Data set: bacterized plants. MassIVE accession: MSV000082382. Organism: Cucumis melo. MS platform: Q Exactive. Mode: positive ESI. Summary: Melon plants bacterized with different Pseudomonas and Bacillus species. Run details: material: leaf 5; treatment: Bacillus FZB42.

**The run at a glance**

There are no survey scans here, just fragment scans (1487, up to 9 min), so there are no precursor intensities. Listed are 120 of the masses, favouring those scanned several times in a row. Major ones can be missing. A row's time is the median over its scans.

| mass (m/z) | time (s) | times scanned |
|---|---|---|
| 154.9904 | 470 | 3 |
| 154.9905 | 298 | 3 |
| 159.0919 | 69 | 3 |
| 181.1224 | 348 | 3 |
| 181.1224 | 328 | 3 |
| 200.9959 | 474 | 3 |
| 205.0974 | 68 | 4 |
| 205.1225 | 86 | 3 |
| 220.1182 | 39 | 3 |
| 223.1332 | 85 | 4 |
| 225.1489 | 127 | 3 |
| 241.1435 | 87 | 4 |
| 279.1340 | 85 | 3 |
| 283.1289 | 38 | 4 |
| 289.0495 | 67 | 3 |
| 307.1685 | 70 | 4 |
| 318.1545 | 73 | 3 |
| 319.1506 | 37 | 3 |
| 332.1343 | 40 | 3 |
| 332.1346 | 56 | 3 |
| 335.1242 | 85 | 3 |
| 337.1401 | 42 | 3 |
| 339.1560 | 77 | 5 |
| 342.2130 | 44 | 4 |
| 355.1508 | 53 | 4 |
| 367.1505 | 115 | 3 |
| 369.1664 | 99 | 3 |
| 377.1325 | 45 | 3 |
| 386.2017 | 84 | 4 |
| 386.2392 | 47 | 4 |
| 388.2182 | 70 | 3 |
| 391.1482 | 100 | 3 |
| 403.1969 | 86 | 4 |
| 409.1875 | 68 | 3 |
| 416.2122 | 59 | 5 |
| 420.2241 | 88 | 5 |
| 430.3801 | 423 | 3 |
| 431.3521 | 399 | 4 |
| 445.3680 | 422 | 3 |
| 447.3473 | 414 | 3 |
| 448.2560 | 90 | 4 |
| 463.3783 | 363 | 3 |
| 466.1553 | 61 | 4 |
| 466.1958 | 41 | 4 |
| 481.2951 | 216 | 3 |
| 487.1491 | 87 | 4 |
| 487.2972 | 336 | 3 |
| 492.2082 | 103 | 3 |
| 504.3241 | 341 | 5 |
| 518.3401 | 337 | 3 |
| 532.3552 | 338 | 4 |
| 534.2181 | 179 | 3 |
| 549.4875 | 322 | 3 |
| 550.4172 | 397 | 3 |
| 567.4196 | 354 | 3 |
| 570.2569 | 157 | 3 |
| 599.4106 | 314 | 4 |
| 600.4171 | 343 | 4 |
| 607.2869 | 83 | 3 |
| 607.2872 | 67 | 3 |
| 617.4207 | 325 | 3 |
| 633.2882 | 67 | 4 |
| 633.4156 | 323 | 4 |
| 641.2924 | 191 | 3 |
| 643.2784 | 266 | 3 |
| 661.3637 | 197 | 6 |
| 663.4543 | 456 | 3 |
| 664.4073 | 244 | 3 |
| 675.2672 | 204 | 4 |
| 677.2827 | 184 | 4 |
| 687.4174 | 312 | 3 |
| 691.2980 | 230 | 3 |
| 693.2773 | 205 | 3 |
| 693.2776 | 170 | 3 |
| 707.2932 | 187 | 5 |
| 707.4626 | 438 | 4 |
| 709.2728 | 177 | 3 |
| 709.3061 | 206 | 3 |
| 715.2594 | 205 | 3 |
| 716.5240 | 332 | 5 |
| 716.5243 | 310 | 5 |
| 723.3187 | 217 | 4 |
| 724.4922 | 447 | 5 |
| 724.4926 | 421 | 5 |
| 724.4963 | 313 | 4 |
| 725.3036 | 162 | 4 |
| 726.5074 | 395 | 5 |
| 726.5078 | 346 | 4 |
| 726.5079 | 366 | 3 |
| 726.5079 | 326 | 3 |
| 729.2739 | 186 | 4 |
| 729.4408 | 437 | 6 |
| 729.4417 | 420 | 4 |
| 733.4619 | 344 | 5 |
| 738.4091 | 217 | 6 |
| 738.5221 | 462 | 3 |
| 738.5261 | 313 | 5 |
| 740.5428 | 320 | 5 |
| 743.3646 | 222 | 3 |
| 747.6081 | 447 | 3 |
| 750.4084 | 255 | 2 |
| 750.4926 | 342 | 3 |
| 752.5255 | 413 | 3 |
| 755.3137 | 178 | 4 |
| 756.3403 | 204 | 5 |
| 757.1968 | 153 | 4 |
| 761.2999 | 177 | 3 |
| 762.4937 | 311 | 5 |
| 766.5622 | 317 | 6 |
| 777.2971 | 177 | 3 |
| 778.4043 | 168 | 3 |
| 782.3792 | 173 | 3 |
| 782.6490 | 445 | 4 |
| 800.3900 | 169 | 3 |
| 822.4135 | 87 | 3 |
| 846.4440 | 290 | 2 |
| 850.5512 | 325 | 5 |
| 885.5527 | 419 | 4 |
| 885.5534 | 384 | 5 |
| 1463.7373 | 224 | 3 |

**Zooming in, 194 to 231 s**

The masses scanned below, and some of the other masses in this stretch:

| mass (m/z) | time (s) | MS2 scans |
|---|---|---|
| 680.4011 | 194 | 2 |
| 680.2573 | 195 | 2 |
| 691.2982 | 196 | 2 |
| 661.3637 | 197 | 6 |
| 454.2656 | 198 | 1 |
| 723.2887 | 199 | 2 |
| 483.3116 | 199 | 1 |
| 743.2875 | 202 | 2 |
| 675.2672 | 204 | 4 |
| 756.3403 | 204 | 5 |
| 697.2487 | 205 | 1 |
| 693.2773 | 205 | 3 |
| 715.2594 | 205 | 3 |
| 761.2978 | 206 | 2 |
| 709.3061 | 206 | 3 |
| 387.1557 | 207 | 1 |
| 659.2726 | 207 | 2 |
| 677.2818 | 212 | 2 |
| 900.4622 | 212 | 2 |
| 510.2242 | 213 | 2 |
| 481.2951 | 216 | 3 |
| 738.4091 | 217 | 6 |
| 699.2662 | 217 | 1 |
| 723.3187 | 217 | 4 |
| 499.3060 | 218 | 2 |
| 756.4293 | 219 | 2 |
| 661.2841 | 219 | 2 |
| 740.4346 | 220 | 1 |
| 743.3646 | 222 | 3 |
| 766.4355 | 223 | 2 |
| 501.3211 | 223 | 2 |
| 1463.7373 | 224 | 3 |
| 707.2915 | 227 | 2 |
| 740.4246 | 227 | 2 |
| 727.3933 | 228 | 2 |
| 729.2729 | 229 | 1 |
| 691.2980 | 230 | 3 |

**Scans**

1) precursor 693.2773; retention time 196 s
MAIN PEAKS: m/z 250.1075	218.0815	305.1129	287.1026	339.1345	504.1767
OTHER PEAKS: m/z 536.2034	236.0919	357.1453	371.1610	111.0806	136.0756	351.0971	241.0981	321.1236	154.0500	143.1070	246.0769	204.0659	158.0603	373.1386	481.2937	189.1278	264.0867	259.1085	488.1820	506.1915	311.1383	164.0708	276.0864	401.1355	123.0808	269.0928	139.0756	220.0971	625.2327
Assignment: Ion formula probably C35H41N4O11+. This ion alone may not settle the call.
Fragment ions: 111.0806 = C7H11O+; 136.0756 = C8H10NO+; 143.1070 = C8H15O2+; 154.0500 = C7H8NO3+; 158.0603 = C10H8NO+; 189.1278 = C13H17O+; 204.0659 = C11H10NO3+; 218.0815 = C12H12NO3+; 236.0919 = C12H14NO4+; 241.0981 = C14H13N2O2+; 246.0769 = C13H12NO4+; 250.1075 = C13H16NO4+; 259.1085 = C14H15N2O3+; 264.0867 = C13H14NO5+; 287.1026 = C15H15N2O4+; 305.1129 = C15H17N2O5+; 321.1236 = C19H17N2O3+; 339.1345 = C19H19N2O4+; 351.0971 = C19H15N2O5+; 357.1453 = C19H21N2O5+; 371.1610 = C20H23N2O5+; 373.1386 = C19H21N2O6+; 488.1820 = C27H26N3O6+; 504.1767 = C27H26N3O7+; 536.2034 = C28H30N3O8+

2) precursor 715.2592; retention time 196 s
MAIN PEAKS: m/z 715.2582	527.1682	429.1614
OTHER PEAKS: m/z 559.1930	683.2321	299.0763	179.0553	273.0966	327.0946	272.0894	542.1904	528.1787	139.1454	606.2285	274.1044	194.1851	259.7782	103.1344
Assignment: Ion formula probably C35H40N4NaO11+.
Fragment ions: 179.0553 = C6H11O6+; 272.0894 = C13H15NNaO4+; 542.1904 = C28H29N3NaO7+; 683.2321 = C34H36N4NaO10+ (loss of CH4O); 715.2582 = C35H40N4NaO11+ precursor

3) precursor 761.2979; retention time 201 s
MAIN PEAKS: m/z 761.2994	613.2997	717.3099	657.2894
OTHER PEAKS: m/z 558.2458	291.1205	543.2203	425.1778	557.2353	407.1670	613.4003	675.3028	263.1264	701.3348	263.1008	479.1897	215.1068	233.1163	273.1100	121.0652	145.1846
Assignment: Likely formula C36H50O16 ([M+Na]+, ion C36H50NaO16+).
Fragment ions: 291.1205 = C14H20NaO5+; 407.1670 = C19H28NaO8+; 425.1778 = C19H30NaO9+; 543.2203 = C27H36NaO10+; 557.2353 = C28H38NaO10+; 717.3099 = C35H50NaO14+ (loss of CO2); 761.2994 = C36H50NaO16+ precursor

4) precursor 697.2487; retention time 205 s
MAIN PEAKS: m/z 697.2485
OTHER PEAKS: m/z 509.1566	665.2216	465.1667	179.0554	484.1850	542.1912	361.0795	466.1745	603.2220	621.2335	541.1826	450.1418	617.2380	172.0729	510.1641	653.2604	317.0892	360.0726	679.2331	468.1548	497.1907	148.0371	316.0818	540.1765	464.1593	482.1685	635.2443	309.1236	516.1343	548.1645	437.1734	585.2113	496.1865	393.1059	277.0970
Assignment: Likely formula C35H38N4O10 ([M+Na]+, ion C35H38N4NaO10+).
Fragment ions: 148.0371 = C6H7NNaO2+; 172.0729 = C9H11NNaO+; 179.0554 = C6H11O6+; 277.0970 = C17H13N2O2+; 309.1236 = C18H17N2O3+; 316.0818 = C16H14NO6+; 360.0726 = C17H14NO8+; 361.0795 = C18H14N2NaO5+; 393.1059 = C19H18N2NaO6+; 450.1418 = C25H21N3NaO4+; 466.1745 = C26H25N3NaO4+; 482.1685 = C26H25N3NaO5+; 484.1850 = C26H27N3NaO5+; 496.1865 = C29H26N3O5+; 510.1641 = C27H25N3NaO6+; 540.1765 = C30H26N3O7+; 548.1645 = C26H27N3NaO9+; 653.2604 = C34H38N4NaO8+ (loss of CO2); 665.2216 = C34H34N4NaO9+ (loss of CH4O); 697.2485 = C35H38N4NaO10+ precursor

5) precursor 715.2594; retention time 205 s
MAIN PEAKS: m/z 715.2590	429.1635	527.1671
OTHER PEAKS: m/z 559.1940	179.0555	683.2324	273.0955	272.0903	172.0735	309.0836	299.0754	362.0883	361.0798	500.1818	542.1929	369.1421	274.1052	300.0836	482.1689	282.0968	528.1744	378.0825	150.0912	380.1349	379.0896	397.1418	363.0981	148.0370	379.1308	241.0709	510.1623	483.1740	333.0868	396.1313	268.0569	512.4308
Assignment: Ion formula probably C35H40N4NaO11+.
Fragment ions: 150.0912 = C9H12NO+; 172.0735 = C9H11NNaO+; 272.0903 = C13H15NNaO4+; 274.1052 = C13H17NNaO4+; 282.0968 = C13H16NO6+; 309.0836 = C12H13N4O6+; 361.0798 = C18H14N2NaO5+; 362.0883 = C17H16NO8+; 369.1421 = C18H22N2NaO5+; 378.0825 = C17H16NO9+; 380.1349 = C18H22NO8+; 429.1635 = C20H26N2NaO7+; 482.1689 = C26H25N3NaO5+; 500.1818 = C28H26N3O6+; 528.1744 = C27H27N3NaO7+; 683.2324 = C34H36N4NaO10+ (loss of CH4O); 715.2590 = C35H40N4NaO11+ precursor

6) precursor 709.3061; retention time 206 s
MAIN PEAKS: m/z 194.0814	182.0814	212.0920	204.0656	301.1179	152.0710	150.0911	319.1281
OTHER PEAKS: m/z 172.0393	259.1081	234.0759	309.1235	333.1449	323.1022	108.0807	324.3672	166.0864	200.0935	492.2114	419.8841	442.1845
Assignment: Fragments with one fitting formula: 152.0710 C8H10NO2+, 150.0911 C9H12NO+.

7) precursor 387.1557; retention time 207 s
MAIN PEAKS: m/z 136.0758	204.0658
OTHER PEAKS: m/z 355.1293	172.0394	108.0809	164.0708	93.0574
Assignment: The ion is best explained as C20H23N2O6+.
Fragment ions: 108.0809 = C7H10N+; 136.0758 = C8H10NO+; 172.0394 = C10H6NO2+; 204.0658 = C11H10NO3+; 355.1293 = C19H19N2O5+ (loss of CH4O)

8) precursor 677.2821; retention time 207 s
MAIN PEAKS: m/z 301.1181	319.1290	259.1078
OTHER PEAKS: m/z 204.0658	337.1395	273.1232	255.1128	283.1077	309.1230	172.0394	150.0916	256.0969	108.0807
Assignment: Ion formula probably C35H41N4O10+. This scan alone may not settle the call.
Fragment ions: 204.0658 = C11H10NO3+; 255.1128 = C15H15N2O2+; 259.1078 = C14H15N2O3+; 273.1232 = C15H17N2O3+; 301.1181 = C16H17N2O4+; 319.1290 = C16H19N2O5+; 337.1395 = C16H21N2O6+

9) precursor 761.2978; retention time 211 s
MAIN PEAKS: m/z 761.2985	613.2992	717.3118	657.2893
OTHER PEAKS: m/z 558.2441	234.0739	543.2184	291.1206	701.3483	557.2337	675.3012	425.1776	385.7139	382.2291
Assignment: Likely formula C36H50O16 ([M+Na]+, ion C36H50NaO16+).
Fragment ions: 291.1206 = C14H20NaO5+; 425.1776 = C19H30NaO9+; 558.2441 = C28H39NaO10+•; 717.3118 = C35H50NaO14+ (loss of CO2); 761.2985 = C36H50NaO16+ precursor

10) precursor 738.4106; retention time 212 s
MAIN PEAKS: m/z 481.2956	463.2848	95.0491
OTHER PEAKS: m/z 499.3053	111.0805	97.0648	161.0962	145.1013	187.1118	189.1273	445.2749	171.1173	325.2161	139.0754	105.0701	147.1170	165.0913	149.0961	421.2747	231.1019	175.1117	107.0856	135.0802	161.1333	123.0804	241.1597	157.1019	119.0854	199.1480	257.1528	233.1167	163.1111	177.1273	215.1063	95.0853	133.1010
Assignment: Likely Cucurbitacin B 2-O-beta-D-glucoside, CC(=O)OC(C)(C)C=CC(=O)C(C)(O)C1C(O)CC2(C)C3CC=C4C(CC(OC5OC(CO)C(O)C(O)C5O)C(=O)C4(C)C)C3(C)C(=O)CC12C or a close isomer (C38H56O13, [M+NH4]+). Class: Steroids and steroid derivatives.
Fragment ions: 95.0491 = C6H7O+; 97.0648 = C6H9O+; 105.0701 = C8H9+; 107.0856 = C8H11+; 111.0805 = C7H11O+; 123.0804 = C8H11O+; 135.0802 = C9H11O+; 139.0754 = C8H11O2+; 145.1013 = C11H13+; 147.1170 = C11H15+; 149.0961 = C10H13O+; 161.0962 = C11H13O+; 161.1333 = C12H17+; 165.0913 = C10H13O2+; 171.1173 = C13H15+; 175.1117 = C12H15O+; 187.1118 = C13H15O+; 189.1273 = C13H17O+; 231.1019 = C14H15O3+; 241.1597 = C17H21O+; 325.2161 = C22H29O2+; 421.2747 = C28H37O3+; 481.2956 = C30H41O5+; 499.3053 = C30H43O6+

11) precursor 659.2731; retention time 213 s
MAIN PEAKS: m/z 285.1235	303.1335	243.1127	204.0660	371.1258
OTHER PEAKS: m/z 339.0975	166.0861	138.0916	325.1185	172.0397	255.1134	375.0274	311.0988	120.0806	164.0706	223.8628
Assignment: Likely formula C35H38N4O9 ([M+H]+, ion C35H39N4O9+).
Fragment ions: 138.0916 = C8H12NO+; 166.0861 = C9H12NO2+; 172.0397 = C10H6NO2+; 204.0660 = C11H10NO3+; 243.1127 = C14H15N2O2+; 255.1134 = C15H15N2O2+; 285.1235 = C16H17N2O3+; 303.1335 = C16H19N2O4+; 325.1185 = C18H17N2O4+; 339.0975 = C18H15N2O5+; 371.1258 = C22H17N3O3+•
Structure candidates for C35H38N4O9 [M+H]+, most likely first: COC(=O)C1C(=O)c2c([nH]c(Cc3[nH]c(C=O)c(C)c3CCO)c2C)C1c1[nH]c(C=C2NC(=O)C(C3CO3)=C2C)c(C)c1CCC(=O)O (in silico) 0.20; other 0.80

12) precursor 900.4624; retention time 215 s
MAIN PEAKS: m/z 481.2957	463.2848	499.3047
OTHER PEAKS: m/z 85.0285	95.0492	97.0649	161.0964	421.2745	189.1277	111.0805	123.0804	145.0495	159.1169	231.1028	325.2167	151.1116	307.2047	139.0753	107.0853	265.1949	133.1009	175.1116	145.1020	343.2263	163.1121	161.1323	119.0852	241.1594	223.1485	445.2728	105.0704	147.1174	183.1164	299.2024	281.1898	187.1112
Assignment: Likely formula C44H66O18 ([M+NH4]+, ion C44H70NO18+).
Fragment ions: 85.0285 = C4H5O2+; 95.0492 = C6H7O+; 97.0649 = C6H9O+; 107.0853 = C8H11+; 111.0805 = C7H11O+; 123.0804 = C8H11O+; 133.1009 = C10H13+; 139.0753 = C8H11O2+; 145.0495 = C6H9O4+; 151.1116 = C10H15O+; 159.1169 = C12H15+; 161.0964 = C11H13O+; 175.1116 = C12H15O+; 189.1277 = C13H17O+; 265.1949 = C20H25+; 325.2167 = C22H29O2+; 421.2745 = C28H37O3+; 463.2848 = C30H39O4+; 481.2957 = C30H41O5+; 499.3047 = C30H43O6+
Structure candidates for C44H66O18 [M+NH4]+, most likely first: CC(=O)OC(C)(C)C=CC(=O)C(C)(O)C1C(O)CC2(C)C3CC=C4C(CC(OC5OC(CO)C(O)C(O)C5OC5OC(CO)C(O)C(O)C5O)C(=O)C4(C)C)C3(C)C(=O)CC12C (in silico) 0.06; CC(=O)OC(C)(C)C=CC(=O)C(C)(O)C1C(O)CC2(C)C3CC=C4C(CC(OC5OC(CO)C(OC6OC(CO)C(O)C(O)C6O)C(O)C5O)C(=O)C4(C)C)C3(C)C(=O)CC12C (in silico) 0.04; other 0.90

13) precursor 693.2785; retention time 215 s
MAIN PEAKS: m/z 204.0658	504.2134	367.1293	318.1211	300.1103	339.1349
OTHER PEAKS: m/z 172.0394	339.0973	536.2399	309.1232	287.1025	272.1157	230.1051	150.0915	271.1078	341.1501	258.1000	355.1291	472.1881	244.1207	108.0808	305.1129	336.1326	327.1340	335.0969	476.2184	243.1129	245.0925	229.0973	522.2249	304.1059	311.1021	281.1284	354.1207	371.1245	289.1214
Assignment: Fragments with one fitting formula: 150.0915 C9H12NO+, 108.0808 C7H10N+.

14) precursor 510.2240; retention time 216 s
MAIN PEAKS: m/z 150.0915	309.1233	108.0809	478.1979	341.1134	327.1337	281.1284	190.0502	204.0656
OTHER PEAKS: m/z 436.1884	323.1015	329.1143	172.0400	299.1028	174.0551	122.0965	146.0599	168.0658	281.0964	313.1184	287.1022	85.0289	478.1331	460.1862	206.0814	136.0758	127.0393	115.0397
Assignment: Ion formula probably C27H32N3O7+.
Fragment ions: 108.0809 = C7H10N+; 122.0965 = C8H12N+; 146.0599 = C9H8NO+; 150.0915 = C9H12NO+; 172.0400 = C10H6NO2+; 174.0551 = C10H8NO2+; 190.0502 = C10H8NO3+; 204.0656 = C11H10NO3+; 281.1284 = C17H17N2O2+; 299.1028 = C16H15N2O4+; 309.1233 = C18H17N2O3+; 327.1337 = C18H19N2O4+; 329.1143 = C17H17N2O5+; 341.1134 = C18H17N2O5+; 478.1979 = C26H28N3O6+ (loss of CH4O)

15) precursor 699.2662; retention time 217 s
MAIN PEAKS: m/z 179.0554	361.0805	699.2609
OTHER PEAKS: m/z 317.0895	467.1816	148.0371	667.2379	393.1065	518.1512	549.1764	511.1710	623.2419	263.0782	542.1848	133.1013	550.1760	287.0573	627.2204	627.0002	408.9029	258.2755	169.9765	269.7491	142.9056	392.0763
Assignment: Ion formula probably C35H40N4NaO10+. This ion alone may not settle the call.
Fragment ions: 133.1013 = C10H13+; 148.0371 = C6H7NNaO2+; 179.0554 = C6H11O6+; 263.0782 = C11H11N4O4+; 317.0895 = C17H14N2NaO3+; 361.0805 = C18H14N2NaO5+; 392.0763 = C21H14NO7+; 393.1065 = C19H18N2NaO6+; 467.1816 = C25H27N2O7+; 511.1710 = C26H27N2O9+; 667.2379 = C34H36N4NaO9+ (loss of CH4O); 699.2609 = C35H40N4NaO10+ precursor

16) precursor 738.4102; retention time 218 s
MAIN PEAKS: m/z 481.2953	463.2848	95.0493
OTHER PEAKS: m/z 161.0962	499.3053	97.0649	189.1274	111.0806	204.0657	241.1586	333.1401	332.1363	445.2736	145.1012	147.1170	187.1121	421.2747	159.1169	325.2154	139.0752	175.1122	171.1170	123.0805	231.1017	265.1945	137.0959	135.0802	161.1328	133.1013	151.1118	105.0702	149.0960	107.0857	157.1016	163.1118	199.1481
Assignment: Likely Cucurbitacin B 2-O-beta-D-glucoside, CC(=O)OC(C)(C)C=CC(=O)C(C)(O)C1C(O)CC2(C)C3CC=C4C(CC(OC5OC(CO)C(O)C(O)C5O)C(=O)C4(C)C)C3(C)C(=O)CC12C or a close isomer (C38H56O13, [M+NH4]+).
Fragment ions: 95.0493 = C6H7O+; 97.0649 = C6H9O+; 105.0702 = C8H9+; 107.0857 = C8H11+; 111.0806 = C7H11O+; 123.0805 = C8H11O+; 133.1013 = C10H13+; 135.0802 = C9H11O+; 137.0959 = C9H13O+; 139.0752 = C8H11O2+; 145.1012 = C11H13+; 147.1170 = C11H15+; 149.0960 = C10H13O+; 151.1118 = C10H15O+; 157.1016 = C12H13+; 159.1169 = C12H15+; 161.0962 = C11H13O+; 161.1328 = C12H17+; 163.1118 = C11H15O+; 171.1170 = C13H15+; 175.1122 = C12H15O+; 187.1121 = C13H15O+; 189.1274 = C13H17O+; 199.1481 = C15H19+; 204.0657 = C11H10NO3+; 231.1017 = C14H15O3+; 241.1586 = C17H21O+; 265.1945 = C20H25+; 325.2154 = C22H29O2+; 333.1401 = C11H25O11+; 421.2747 = C28H37O3+; 481.2953 = C30H41O5+; 499.3053 = C30H43O6+

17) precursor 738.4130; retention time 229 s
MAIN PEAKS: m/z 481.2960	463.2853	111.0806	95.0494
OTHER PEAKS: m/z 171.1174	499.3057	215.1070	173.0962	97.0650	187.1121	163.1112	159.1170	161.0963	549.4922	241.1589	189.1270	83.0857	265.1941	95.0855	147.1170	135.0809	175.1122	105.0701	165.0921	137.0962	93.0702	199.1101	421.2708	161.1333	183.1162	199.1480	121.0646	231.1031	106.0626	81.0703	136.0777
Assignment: Fragments with one fitting formula: 171.1174 C13H15+, 159.1170 C12H15+, 147.1170 C11H15+, 137.0962 C9H13O+, 135.0809 C9H11O+, 111.0806 C7H11O+, 105.0701 C8H9+, 97.0650 C6H9O+, 95.0855 C7H11+, 95.0494 C6H7O+, 93.0702 C7H9+, 83.0857 C6H11+.

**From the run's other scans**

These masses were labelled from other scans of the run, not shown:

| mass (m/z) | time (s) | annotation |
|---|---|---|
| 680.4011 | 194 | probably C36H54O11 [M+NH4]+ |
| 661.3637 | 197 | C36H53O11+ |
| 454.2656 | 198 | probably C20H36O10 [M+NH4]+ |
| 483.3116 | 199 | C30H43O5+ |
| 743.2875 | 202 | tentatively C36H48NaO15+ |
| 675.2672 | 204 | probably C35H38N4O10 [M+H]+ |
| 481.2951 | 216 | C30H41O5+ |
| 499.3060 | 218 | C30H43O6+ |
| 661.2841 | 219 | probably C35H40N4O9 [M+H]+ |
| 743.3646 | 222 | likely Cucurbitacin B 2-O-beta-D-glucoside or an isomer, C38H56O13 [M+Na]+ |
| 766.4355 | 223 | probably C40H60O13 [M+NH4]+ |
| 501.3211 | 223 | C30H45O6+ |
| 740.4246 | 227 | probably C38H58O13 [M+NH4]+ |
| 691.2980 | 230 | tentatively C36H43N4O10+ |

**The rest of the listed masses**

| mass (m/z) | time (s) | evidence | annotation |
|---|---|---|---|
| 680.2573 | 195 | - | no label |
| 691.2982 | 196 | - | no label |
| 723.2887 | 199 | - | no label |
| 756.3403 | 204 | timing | probably [M+NH4]+ of the molecule that gives 761.2978 (C36H50O16) |
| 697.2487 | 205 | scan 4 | probably C35H38N4O10 [M+Na]+ |
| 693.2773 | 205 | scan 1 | tentatively C35H41N4O11+ |
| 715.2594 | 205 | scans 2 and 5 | tentatively C35H40N4NaO11+ |
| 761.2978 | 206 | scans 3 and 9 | probably C36H50O16 [M+Na]+ |
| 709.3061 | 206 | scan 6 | no label |
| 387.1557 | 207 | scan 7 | C20H23N2O6+ |
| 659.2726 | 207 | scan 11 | probably C35H38N4O9 [M+H]+ |
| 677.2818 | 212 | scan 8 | tentatively C35H41N4O10+ |
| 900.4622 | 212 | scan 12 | probably C44H66O18 [M+NH4]+ |
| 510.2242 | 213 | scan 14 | tentatively C27H32N3O7+ |
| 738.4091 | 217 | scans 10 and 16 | likely Cucurbitacin B 2-O-beta-D-glucoside or an isomer, C38H56O13 [M+NH4]+ |
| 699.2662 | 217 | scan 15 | tentatively C35H40N4NaO10+ |
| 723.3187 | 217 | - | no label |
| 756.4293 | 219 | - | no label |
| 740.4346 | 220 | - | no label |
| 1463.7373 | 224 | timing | probably [2M+Na]+ of the molecule that gives 743.3646 (likely Cucurbitacin B 2-O-beta-D-glucoside or an isomer) |
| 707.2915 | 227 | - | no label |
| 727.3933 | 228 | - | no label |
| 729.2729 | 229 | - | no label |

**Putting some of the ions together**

- At 206 s, 2 masses probably come from one molecule, C36H50O16: 761.2978 [M+Na]+ and 756.3403 [M+NH4]+.
- At 222 s, 2 masses probably come from one molecule, likely Cucurbitacin B 2-O-beta-D-glucoside or an isomer (C38H56O13): 743.3646 [M+Na]+ and 1463.7373 [2M+Na]+.